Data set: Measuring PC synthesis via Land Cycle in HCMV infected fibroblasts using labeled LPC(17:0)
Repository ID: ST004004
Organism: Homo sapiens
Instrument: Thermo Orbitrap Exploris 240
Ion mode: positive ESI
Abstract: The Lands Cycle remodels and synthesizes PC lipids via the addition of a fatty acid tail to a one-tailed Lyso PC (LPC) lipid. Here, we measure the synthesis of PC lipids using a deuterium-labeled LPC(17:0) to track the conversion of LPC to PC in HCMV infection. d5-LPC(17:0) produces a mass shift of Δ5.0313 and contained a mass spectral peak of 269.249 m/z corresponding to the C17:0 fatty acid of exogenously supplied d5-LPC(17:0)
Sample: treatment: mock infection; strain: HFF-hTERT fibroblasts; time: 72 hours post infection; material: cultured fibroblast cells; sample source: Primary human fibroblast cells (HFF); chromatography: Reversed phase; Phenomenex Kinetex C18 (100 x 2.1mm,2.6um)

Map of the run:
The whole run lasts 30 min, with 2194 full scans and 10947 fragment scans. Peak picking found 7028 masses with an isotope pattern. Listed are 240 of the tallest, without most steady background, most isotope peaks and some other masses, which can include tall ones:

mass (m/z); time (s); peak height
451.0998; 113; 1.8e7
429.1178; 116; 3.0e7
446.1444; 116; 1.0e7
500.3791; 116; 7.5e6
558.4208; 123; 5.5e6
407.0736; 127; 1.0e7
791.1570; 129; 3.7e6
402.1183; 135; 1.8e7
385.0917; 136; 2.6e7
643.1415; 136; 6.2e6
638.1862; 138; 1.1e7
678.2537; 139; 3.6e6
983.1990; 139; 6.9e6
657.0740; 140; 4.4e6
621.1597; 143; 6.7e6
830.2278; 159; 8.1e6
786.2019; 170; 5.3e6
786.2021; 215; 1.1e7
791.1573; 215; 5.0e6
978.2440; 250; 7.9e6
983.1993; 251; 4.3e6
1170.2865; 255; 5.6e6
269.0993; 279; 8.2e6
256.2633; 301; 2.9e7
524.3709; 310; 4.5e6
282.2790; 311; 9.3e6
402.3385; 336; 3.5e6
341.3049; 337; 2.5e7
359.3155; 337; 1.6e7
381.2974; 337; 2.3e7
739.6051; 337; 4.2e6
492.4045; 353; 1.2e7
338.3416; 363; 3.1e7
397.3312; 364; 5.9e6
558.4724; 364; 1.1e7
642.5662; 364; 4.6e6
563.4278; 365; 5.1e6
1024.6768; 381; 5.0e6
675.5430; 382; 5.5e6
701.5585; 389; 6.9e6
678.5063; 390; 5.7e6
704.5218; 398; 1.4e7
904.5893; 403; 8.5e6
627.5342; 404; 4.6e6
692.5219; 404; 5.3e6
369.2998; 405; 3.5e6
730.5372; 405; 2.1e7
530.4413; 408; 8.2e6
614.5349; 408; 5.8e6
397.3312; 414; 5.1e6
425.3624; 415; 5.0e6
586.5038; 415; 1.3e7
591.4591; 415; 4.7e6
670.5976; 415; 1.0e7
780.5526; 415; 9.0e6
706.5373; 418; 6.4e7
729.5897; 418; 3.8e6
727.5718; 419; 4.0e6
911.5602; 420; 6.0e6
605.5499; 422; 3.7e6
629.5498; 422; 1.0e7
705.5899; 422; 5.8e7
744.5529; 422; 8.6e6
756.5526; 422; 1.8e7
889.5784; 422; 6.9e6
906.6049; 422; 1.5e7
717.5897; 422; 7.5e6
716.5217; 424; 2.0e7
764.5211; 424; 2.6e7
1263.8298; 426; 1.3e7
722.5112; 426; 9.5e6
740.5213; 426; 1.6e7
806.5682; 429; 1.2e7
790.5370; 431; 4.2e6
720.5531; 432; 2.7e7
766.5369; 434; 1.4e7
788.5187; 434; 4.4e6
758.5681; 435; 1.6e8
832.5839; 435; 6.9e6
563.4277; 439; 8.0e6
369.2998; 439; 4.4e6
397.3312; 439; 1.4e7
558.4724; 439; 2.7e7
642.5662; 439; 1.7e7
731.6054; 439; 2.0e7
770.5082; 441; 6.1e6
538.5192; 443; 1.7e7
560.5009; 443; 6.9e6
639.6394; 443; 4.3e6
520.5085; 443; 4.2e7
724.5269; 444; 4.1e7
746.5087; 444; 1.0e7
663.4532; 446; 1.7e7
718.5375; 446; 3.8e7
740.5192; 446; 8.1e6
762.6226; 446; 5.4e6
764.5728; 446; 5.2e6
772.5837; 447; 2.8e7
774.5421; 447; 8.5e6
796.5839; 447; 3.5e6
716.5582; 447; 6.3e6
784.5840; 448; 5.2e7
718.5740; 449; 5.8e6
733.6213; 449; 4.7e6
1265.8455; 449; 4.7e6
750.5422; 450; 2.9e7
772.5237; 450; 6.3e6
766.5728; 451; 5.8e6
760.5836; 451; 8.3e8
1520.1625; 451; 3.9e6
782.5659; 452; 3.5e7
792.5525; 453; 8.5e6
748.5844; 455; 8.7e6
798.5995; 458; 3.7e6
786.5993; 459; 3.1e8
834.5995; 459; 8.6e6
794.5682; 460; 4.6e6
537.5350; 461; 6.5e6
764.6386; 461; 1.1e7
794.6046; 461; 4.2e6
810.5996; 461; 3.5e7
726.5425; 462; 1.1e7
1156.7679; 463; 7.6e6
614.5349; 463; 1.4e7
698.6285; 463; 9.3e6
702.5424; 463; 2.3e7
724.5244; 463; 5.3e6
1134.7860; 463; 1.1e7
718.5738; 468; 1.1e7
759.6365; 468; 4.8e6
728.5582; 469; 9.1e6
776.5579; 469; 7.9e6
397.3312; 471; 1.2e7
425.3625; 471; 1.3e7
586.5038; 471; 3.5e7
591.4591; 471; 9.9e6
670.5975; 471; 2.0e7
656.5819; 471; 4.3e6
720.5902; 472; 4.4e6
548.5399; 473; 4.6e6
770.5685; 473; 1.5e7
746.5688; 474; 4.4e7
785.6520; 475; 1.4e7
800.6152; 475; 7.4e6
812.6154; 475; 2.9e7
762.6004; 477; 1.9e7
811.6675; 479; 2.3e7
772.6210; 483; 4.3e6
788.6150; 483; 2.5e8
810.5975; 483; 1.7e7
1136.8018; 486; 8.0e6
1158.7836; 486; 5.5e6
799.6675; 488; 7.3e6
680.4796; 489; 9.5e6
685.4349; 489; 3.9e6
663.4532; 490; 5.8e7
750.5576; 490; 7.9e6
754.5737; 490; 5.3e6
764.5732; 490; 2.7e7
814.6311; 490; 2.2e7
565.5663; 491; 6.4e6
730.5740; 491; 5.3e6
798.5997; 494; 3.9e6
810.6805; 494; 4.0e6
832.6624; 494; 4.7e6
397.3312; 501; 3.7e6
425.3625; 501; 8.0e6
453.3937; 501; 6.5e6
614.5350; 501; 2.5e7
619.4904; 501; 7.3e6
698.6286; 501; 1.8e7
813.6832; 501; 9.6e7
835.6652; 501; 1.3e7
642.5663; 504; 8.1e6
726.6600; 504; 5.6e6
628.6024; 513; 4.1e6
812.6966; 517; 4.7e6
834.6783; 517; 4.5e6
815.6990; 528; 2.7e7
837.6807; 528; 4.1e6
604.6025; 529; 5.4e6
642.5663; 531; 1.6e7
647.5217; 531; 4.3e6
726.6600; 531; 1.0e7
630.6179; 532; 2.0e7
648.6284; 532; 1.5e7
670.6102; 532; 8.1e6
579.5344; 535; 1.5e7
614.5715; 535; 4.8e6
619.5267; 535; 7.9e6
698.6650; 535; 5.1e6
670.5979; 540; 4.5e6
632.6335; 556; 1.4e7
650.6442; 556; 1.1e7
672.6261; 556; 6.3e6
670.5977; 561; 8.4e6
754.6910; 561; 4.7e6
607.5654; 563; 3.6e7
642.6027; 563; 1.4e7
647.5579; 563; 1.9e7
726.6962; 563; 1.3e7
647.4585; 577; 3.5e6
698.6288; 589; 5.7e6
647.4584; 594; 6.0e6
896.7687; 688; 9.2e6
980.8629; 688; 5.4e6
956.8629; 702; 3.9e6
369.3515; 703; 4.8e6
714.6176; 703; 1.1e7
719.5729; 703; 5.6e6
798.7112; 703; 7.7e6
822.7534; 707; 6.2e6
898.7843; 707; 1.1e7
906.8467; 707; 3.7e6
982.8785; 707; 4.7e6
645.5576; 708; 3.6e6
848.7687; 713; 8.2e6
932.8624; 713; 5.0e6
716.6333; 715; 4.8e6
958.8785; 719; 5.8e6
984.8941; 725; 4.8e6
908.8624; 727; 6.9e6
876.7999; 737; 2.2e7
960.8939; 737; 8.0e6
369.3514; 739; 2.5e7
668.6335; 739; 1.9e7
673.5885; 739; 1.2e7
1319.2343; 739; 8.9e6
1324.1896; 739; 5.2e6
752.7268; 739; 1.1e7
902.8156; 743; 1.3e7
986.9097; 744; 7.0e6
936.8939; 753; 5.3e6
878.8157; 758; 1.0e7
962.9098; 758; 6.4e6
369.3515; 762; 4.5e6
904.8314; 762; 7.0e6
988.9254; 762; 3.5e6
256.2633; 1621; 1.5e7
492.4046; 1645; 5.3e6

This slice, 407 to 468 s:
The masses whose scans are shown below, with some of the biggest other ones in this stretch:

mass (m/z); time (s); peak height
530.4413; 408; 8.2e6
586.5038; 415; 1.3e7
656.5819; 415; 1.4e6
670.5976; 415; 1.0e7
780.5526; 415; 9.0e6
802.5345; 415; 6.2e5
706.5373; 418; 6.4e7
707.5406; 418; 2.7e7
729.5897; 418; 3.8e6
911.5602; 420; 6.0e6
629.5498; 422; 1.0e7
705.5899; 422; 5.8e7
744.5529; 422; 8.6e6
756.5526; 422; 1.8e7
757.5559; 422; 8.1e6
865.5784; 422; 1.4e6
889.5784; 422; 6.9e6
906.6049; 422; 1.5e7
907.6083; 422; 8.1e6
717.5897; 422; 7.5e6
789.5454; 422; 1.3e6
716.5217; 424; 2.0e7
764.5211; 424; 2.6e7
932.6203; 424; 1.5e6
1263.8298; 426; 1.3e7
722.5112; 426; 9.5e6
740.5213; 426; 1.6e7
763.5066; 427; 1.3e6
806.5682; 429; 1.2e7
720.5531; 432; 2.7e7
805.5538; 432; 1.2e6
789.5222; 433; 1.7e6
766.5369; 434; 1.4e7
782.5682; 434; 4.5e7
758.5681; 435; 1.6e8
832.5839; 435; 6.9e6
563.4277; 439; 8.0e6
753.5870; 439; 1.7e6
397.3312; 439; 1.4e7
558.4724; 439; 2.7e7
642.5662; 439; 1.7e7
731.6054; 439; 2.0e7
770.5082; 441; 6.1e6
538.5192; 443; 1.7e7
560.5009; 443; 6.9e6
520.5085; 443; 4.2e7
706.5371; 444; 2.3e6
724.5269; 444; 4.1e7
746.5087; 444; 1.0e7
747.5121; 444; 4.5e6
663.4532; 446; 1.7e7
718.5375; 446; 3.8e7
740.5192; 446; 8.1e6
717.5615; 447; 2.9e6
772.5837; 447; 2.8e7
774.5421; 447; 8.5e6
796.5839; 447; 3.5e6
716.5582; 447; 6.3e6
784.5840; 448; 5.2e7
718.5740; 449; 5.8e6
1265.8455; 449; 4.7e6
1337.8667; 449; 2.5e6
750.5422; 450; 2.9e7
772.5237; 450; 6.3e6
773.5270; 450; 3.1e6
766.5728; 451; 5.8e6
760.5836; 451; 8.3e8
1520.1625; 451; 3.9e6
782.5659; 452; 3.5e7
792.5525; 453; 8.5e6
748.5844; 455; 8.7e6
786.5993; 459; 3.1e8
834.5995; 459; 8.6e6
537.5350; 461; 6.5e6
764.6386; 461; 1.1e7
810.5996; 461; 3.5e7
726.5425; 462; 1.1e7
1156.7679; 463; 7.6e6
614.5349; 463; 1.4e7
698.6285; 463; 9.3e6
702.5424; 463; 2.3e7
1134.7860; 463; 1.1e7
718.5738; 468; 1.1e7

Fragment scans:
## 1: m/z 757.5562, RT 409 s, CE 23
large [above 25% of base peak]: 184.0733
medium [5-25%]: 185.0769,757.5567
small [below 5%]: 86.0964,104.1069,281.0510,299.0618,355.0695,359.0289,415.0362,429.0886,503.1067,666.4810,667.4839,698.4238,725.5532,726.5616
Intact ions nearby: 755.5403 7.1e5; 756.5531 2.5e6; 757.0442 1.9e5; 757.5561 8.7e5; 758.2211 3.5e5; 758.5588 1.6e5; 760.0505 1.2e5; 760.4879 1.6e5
Probably PC 34:3, C42H78NO8P, as [M+H]+. The selected precursor is its M+1 isotope peak. Estimated probability 0.89.

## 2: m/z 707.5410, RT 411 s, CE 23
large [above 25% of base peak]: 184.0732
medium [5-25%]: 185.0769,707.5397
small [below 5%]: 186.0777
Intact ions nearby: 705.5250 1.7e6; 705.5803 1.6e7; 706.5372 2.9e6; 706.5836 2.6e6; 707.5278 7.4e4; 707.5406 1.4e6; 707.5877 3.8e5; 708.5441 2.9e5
Probably PC 30:0, C38H76NO8P, as [M+H]+. The selected precursor is its M+1 isotope peak. Estimated probability 0.90.

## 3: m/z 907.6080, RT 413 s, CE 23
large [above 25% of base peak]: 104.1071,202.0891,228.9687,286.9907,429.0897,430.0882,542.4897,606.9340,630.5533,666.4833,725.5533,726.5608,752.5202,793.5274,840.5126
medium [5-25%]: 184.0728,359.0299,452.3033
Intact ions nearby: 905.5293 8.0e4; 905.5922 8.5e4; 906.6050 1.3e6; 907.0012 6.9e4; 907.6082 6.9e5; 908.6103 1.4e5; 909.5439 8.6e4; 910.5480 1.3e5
The ion is C47H89NO13P+. The selected precursor is its M+1 isotope peak.

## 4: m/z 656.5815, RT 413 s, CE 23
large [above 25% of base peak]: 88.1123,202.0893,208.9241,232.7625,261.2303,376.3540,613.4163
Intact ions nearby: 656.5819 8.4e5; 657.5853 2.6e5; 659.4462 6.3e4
Best ion formula, uncertain: C39H78NO6+. A better scan would help confirm this.

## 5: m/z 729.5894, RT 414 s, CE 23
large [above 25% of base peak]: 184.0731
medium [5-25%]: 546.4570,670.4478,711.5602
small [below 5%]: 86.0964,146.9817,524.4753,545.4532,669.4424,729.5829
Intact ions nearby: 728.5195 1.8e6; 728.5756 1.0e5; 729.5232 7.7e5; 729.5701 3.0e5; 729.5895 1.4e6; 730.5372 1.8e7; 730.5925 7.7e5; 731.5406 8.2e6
[M+H]+ of SM 36:2;O2, C41H81N2O6P. A better scan would help confirm this. Estimated probability 0.93.
Peak formulas, by exact mass:
  729.5829 = C41H82N2O6P+ (precursor)
  184.0731 = C5H15NO4P+

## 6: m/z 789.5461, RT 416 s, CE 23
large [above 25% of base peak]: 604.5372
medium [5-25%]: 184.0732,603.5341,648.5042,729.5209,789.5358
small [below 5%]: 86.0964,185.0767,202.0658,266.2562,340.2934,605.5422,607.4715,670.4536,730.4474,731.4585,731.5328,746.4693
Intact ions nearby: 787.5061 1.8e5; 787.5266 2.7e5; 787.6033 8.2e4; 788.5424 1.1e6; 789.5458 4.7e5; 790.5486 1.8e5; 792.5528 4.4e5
The ion is C42H79NO10P+. The selected precursor is its M+1 isotope peak.

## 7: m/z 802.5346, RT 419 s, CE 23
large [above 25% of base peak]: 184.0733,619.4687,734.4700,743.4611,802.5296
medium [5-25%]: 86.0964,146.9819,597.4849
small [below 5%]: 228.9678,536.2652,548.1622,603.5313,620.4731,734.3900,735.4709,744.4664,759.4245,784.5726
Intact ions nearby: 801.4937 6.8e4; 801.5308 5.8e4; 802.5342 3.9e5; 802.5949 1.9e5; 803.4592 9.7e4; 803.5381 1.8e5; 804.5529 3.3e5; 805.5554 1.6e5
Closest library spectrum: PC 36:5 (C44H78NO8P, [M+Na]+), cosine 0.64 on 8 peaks; too weak to name it. Formula: undetermined. Neutral losses: C3H9N to 743.4611.

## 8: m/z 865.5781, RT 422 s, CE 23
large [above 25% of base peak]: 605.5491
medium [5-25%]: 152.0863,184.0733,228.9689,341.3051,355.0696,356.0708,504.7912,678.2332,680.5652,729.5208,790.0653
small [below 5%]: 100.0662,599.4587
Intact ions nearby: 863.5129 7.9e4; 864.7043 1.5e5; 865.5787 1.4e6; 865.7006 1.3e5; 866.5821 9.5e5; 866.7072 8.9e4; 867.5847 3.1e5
C45H86O13P+; most likely C45H85O13P as [M+H]+. No structure assigned. Estimated probability 0.78. Class: Glycerophospholipids.
Peak formulas, by exact mass:
  729.5208 = C44H74O6P+
  605.5491 = C39H73O4+
  341.3051 = C21H41O3+

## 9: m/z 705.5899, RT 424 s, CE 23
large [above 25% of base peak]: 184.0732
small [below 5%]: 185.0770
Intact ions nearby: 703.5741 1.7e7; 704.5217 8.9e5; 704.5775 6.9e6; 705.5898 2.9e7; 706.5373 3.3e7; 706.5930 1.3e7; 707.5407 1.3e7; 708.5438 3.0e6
The ion is C39H82N2O6P+. Estimated probability 1.00. Class: Sphingolipids.
Peak formulas, by exact mass:
  184.0732 = C5H15NO4P+

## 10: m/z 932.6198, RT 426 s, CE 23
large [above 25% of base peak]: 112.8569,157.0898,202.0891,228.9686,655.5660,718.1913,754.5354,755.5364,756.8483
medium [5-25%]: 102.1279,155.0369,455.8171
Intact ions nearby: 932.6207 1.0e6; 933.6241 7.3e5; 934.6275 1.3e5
Best ion formula, uncertain: C49H91NO13P+. A better scan would help confirm this. Estimated probability 0.72.
Peak formulas, by exact mass:
  755.5364 = C46H76O6P+
  655.5660 = C43H75O4+

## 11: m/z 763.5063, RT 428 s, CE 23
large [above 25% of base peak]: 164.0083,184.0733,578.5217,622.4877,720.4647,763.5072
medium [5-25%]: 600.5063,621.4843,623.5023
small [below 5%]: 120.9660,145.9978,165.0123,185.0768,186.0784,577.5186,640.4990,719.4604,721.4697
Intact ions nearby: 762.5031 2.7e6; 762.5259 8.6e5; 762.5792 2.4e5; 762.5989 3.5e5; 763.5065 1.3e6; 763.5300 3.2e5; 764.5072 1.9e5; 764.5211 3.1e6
The ion is C41H74NNaO8P+. The selected precursor is its M+1 isotope peak.

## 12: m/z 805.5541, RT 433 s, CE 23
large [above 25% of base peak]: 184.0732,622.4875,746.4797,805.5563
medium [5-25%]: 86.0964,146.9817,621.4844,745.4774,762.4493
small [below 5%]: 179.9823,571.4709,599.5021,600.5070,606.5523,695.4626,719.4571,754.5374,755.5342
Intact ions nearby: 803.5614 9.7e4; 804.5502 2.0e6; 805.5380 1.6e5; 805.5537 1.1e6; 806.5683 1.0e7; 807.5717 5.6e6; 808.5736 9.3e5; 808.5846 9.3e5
The ion is C44H80NNaO8P+. Estimated probability 0.97. Class: Glycerophospholipids. The selected precursor is its M+1 isotope peak.

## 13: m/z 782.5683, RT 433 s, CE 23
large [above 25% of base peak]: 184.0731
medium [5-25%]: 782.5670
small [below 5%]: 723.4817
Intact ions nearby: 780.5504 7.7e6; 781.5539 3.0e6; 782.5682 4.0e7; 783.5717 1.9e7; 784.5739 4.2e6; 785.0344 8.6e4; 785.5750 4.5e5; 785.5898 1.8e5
C44H81NO8P+; most likely C44H80NO8P as [M+H]+. No structure assigned. Estimated probability 0.89.
Peak formulas, by exact mass:
  782.5670 = C44H81NO8P+ (precursor)
  184.0731 = C5H15NO4P+

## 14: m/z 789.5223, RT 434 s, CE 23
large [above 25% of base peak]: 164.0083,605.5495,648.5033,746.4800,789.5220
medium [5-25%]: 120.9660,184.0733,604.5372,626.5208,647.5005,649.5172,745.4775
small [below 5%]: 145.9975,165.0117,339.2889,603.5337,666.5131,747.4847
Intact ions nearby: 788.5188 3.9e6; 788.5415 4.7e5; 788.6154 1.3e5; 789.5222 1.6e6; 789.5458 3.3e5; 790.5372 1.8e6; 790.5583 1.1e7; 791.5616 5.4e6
Best ion formula, uncertain: C43H76NNaO8P+. The selected precursor is its M+1 isotope peak.

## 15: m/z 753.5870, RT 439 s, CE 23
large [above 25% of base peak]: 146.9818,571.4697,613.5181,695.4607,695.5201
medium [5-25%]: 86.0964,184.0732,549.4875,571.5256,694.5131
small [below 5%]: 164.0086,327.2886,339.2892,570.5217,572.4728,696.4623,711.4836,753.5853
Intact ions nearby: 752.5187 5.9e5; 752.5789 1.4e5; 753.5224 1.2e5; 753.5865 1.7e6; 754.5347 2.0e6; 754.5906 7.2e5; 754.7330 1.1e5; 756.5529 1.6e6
Best ion formula, uncertain: C41H83N2NaO6P+.

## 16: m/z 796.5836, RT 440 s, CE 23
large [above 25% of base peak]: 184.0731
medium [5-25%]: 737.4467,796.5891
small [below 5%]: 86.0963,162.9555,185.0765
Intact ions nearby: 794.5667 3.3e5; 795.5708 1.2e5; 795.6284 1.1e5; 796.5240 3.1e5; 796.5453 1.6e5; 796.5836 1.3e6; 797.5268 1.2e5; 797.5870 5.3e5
Best ion formula, uncertain: C45H83NO8P+. Estimated probability 0.88. Class: Glycerophospholipids.
Peak formulas, by exact mass:
  796.5891 = C45H83NO8P+ (precursor)
  184.0731 = C5H15NO4P+

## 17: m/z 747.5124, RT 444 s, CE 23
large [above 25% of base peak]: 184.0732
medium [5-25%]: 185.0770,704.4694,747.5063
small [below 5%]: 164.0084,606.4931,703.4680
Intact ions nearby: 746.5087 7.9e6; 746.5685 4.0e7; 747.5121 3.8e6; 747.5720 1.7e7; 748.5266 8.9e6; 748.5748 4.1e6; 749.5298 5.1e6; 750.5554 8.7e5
Best ion formula, uncertain: C41H74NNaO7P+. The selected precursor is its M+1 isotope peak. Estimated probability 0.82. The spectrum may be mixed.

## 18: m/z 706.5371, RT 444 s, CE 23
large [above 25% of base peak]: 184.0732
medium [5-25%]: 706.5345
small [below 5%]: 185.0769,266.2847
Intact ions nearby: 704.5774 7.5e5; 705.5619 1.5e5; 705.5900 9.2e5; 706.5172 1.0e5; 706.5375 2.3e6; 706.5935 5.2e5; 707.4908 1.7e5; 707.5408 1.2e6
Probably PC 30:0, C38H76NO8P, as [M+H]+. Estimated probability 0.72.
Peak formulas, by exact mass:
  706.5345 = C38H77NO8P+ (precursor)
  184.0732 = C5H15NO4P+

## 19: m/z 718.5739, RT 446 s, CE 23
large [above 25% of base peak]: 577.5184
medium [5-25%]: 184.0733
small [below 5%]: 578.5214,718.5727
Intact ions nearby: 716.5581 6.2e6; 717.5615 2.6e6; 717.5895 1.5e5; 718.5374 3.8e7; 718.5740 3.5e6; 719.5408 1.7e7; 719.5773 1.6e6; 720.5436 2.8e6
Probably PC O-32:1, C40H80NO7P, as [M+H]+. Estimated probability 0.72. The spectrum may be mixed.
Peak formulas, by exact mass:
  718.5727 = C40H81NO7P+ (precursor)
  577.5184 = C37H69O4+
  184.0733 = C5H15NO4P+

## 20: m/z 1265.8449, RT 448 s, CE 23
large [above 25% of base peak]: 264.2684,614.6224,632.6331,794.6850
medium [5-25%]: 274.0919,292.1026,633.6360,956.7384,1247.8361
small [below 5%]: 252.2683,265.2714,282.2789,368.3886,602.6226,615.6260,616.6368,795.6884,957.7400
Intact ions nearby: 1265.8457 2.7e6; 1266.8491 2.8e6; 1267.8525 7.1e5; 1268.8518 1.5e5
The ion is C65H121N2O21+. Much of the strong signal is not assigned to this ion.

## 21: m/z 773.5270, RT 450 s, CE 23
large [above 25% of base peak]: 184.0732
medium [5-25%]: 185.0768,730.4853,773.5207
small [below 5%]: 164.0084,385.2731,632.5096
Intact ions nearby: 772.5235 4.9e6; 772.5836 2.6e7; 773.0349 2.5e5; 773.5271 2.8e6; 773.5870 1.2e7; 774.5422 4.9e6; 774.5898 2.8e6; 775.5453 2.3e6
Best ion formula, uncertain: C43H76NNaO7P+. Estimated probability 0.77. Class: Glycerophospholipids. The selected precursor is its M+1 isotope peak. The spectrum may be mixed.

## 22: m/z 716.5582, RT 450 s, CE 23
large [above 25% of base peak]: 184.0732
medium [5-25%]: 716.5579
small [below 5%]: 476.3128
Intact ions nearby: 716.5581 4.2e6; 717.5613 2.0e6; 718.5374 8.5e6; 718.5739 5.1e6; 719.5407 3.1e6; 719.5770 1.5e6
Probably PC O-32:2, C40H78NO7P, as [M+H]+. Estimated probability 0.72.
Peak formulas, by exact mass:
  716.5579 = C40H79NO7P+ (precursor)
  184.0732 = C5H15NO4P+

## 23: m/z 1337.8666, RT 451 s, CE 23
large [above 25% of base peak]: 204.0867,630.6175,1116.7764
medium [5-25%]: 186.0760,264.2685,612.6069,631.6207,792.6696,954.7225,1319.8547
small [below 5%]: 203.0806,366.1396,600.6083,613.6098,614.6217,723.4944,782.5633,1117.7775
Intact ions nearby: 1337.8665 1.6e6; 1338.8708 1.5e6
The ion is C68H125N2O23+. Much of the strong signal is not assigned to this ion.

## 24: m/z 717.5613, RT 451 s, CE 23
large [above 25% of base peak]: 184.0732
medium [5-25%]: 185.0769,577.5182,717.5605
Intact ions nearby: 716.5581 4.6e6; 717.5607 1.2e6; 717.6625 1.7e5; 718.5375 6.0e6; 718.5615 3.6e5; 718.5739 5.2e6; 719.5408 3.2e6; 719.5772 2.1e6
[M+H]+ of PC O-32:2, C40H78NO7P. The selected precursor is its M+1 isotope peak. Estimated probability 0.91.

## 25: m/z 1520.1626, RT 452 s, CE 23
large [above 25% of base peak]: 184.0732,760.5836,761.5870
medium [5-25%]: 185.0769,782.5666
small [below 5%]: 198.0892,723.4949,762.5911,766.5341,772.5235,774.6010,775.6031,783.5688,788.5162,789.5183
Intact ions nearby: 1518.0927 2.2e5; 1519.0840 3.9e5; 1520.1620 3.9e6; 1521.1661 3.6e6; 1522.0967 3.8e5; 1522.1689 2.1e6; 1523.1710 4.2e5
The ion is C84H165N2O16P2+. This ion alone may not settle the call. Much of the strong signal is not assigned to this ion.

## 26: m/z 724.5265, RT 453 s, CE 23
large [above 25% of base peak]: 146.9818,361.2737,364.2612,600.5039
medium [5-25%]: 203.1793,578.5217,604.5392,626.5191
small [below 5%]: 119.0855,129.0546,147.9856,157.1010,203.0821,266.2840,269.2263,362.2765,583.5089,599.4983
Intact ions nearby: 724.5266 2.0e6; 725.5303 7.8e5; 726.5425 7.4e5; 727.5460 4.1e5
The ion is C41H75NO7P+. Estimated probability 1.00. Class: Glycerophospholipids.
Peak formulas, by exact mass:
  364.2612 = C18H39NO4P+
  361.2737 = C23H37O3+
  203.1793 = C15H23+

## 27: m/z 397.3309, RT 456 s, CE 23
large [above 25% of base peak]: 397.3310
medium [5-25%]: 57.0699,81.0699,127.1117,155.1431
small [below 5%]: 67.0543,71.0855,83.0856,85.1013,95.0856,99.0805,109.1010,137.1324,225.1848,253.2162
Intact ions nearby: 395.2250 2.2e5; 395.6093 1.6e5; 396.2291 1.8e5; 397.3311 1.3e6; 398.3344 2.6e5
The ion is C24H45O4+. Estimated probability 0.99. Class: Fatty Acyls. Possibly formed in the source.
Peak formulas, by exact mass:
  397.3310 = C24H45O4+ (precursor)
  253.2162 = C16H29O2+
  225.1848 = C14H25O2+
  155.1431 = C10H19O+
  137.1324 = C10H17+
  127.1117 = C8H15O+
  109.1010 = C8H13+
  99.0805 = C6H11O+
  95.0856 = C7H11+
  85.1013 = C6H13+
  83.0856 = C6H11+
  81.0699 = C6H9+
  71.0855 = C5H11+
  67.0543 = C5H7+
  57.0699 = C4H9+

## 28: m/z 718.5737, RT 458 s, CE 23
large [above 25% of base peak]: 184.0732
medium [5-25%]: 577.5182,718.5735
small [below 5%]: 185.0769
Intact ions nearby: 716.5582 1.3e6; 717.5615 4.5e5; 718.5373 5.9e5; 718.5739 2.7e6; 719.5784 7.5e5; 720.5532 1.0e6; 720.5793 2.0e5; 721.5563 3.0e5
C40H81NO7P+; most likely C40H80NO7P as [M+H]+. No structure assigned. Estimated probability 0.99. Class: Glycerophospholipids.
Peak formulas, by exact mass:
  718.5735 = C40H81NO7P+ (precursor)
  577.5182 = C37H69O4+
  184.0732 = C5H15NO4P+

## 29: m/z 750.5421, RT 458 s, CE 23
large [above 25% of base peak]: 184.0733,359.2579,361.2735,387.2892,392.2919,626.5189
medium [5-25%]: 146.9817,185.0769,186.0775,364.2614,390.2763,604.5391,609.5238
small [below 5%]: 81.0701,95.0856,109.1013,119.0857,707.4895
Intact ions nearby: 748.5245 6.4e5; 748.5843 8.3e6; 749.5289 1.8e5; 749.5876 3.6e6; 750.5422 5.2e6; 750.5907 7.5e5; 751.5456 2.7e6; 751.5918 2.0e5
The ion is C43H77NO7P+. Estimated probability 0.99. Class: Glycerophospholipids.
Peak formulas, by exact mass:
  609.5238 = C41H69O3+
  392.2919 = C20H43NO4P+
  390.2763 = C20H41NO4P+
  387.2892 = C25H39O3+
  364.2614 = C18H39NO4P+
  361.2735 = C23H37O3+
  359.2579 = C23H35O3+
  184.0733 = C5H15NO4P+
  81.0701 = C6H9+

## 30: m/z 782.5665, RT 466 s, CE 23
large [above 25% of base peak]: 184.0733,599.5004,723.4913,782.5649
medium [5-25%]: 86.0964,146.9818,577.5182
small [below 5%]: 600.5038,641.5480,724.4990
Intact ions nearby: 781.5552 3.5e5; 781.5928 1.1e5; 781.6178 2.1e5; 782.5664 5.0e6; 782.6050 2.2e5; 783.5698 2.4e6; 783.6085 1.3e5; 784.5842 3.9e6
[M+Na]+ of PC 34:1, C42H82NO8P. Estimated probability 0.94.
Peak formulas, by exact mass:
  782.5649 = C42H82NNaO8P+ (precursor)
  723.4913 = C39H73NaO8P+
  641.5480 = C40H74NaO4+
  599.5004 = C37H68NaO4+
  146.9818 = C2H5NaO4P+
  86.0964 = C5H12N+

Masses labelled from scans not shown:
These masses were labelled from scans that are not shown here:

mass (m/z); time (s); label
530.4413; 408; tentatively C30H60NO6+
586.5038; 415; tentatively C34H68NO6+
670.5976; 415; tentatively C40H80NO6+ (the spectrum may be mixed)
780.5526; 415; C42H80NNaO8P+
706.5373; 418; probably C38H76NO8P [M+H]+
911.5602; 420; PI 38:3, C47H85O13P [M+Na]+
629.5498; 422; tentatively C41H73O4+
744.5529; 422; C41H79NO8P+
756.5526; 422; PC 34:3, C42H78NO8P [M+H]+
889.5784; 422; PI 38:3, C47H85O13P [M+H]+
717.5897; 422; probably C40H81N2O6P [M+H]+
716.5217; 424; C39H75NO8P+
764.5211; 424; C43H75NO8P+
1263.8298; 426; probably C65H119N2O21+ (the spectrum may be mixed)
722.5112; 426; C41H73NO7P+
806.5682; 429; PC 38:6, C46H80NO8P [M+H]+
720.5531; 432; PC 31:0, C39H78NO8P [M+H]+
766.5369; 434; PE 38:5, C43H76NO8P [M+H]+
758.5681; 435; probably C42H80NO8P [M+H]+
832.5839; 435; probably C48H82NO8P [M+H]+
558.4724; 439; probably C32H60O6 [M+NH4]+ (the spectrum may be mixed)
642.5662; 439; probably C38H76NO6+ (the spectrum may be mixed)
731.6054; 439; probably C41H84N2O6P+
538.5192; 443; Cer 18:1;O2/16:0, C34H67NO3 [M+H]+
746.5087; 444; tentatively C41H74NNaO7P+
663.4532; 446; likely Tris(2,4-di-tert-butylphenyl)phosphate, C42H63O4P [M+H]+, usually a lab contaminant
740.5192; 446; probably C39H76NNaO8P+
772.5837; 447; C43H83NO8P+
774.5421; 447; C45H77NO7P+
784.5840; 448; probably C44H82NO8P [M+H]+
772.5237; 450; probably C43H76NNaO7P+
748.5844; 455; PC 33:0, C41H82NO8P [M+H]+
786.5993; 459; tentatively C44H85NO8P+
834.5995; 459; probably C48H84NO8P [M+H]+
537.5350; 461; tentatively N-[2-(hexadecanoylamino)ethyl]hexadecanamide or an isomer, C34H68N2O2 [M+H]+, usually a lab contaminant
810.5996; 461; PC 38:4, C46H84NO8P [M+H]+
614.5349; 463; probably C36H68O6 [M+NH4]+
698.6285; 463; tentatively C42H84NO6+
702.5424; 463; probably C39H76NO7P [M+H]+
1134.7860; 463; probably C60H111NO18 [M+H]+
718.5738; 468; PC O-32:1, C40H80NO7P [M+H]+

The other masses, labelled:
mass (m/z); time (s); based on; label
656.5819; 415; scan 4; tentatively C39H78NO6+
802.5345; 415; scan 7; not assigned
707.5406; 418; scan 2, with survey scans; probably an isotope peak of 706.5373
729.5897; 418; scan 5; likely SM 36:2;O2, C41H81N2O6P [M+H]+
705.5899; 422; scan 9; C39H82N2O6P+
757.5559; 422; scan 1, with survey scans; probably an isotope peak of 756.5526
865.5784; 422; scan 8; probably C45H85O13P [M+H]+
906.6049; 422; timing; probably [M+NH4]+ of the molecule that gives 889.5784 (PI 38:3)
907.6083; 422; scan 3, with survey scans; probably an isotope peak of 906.6049
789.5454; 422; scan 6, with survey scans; probably an isotope peak of 788.5424
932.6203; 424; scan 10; tentatively C49H91NO13P+
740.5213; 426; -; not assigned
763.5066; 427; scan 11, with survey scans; probably an isotope peak of 762.5031
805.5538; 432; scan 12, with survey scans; probably an isotope peak of 804.5501
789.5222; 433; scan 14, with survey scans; probably an isotope peak of 788.5187
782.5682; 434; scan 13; probably C44H80NO8P [M+H]+
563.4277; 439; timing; probably [M+Na]+ of the molecule that gives 558.4724 (C32H60O6)
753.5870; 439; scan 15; tentatively C41H83N2NaO6P+
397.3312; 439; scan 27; C24H45O4+
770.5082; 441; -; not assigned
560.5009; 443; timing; probably [M+Na]+ of the molecule that gives 538.5192 (Cer 18:1;O2/16:0)
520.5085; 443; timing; probably [M+H-H2O]+ of the molecule that gives 538.5192 (Cer 18:1;O2/16:0)
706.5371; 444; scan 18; likely PC 30:0, C38H76NO8P [M+H]+
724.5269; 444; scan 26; C41H75NO7P+
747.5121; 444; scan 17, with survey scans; probably an isotope peak of 746.5087
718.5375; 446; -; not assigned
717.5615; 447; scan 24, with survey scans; probably an isotope peak of 716.5582
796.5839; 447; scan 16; tentatively C45H83NO8P+
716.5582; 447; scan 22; likely PC O-32:2, C40H78NO7P [M+H]+
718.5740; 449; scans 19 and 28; likely PC O-32:1, C40H80NO7P [M+H]+ (the spectrum may be mixed)
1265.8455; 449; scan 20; probably C65H121N2O21+ (the spectrum may be mixed)
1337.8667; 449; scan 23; probably C68H125N2O23+ (the spectrum may be mixed)
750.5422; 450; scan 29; C43H77NO7P+
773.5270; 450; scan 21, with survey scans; probably an isotope peak of 772.5237
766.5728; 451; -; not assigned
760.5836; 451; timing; probably [M+H]+ of the molecule that gives 782.5659 (PC 34:1)
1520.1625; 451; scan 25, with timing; probably [2M+H]+ of the molecule that gives 782.5659 (PC 34:1)
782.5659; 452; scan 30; PC 34:1, C42H82NO8P [M+Na]+
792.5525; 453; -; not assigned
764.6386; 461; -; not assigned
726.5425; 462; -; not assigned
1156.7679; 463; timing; probably [M+Na]+ of the molecule that gives 1134.7860 (C60H111NO18)

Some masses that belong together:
- At 422 s, 2 masses probably come from one molecule, PI 38:3 (C47H85O13P): 889.5784 [M+H]+ and 906.6049 [M+NH4]+.
- At 439 s, 2 masses probably come from one molecule, C32H60O6: 558.4724 [M+NH4]+ and 563.4277 [M+Na]+.
- At 443 s, 3 masses probably come from one molecule, Cer 18:1;O2/16:0 (C34H67NO3): 538.5192 [M+H]+, 560.5009 [M+Na]+ and 520.5085 [M+H-H2O]+.
- At 452 s, 3 masses probably come from one molecule, PC 34:1 (C42H82NO8P): 782.5659 [M+Na]+, 760.5836 [M+H]+ and 1520.1625 [2M+H]+.
- At 463 s, 2 masses probably come from one molecule, C60H111NO18: 1134.7860 [M+H]+ and 1156.7679 [M+Na]+.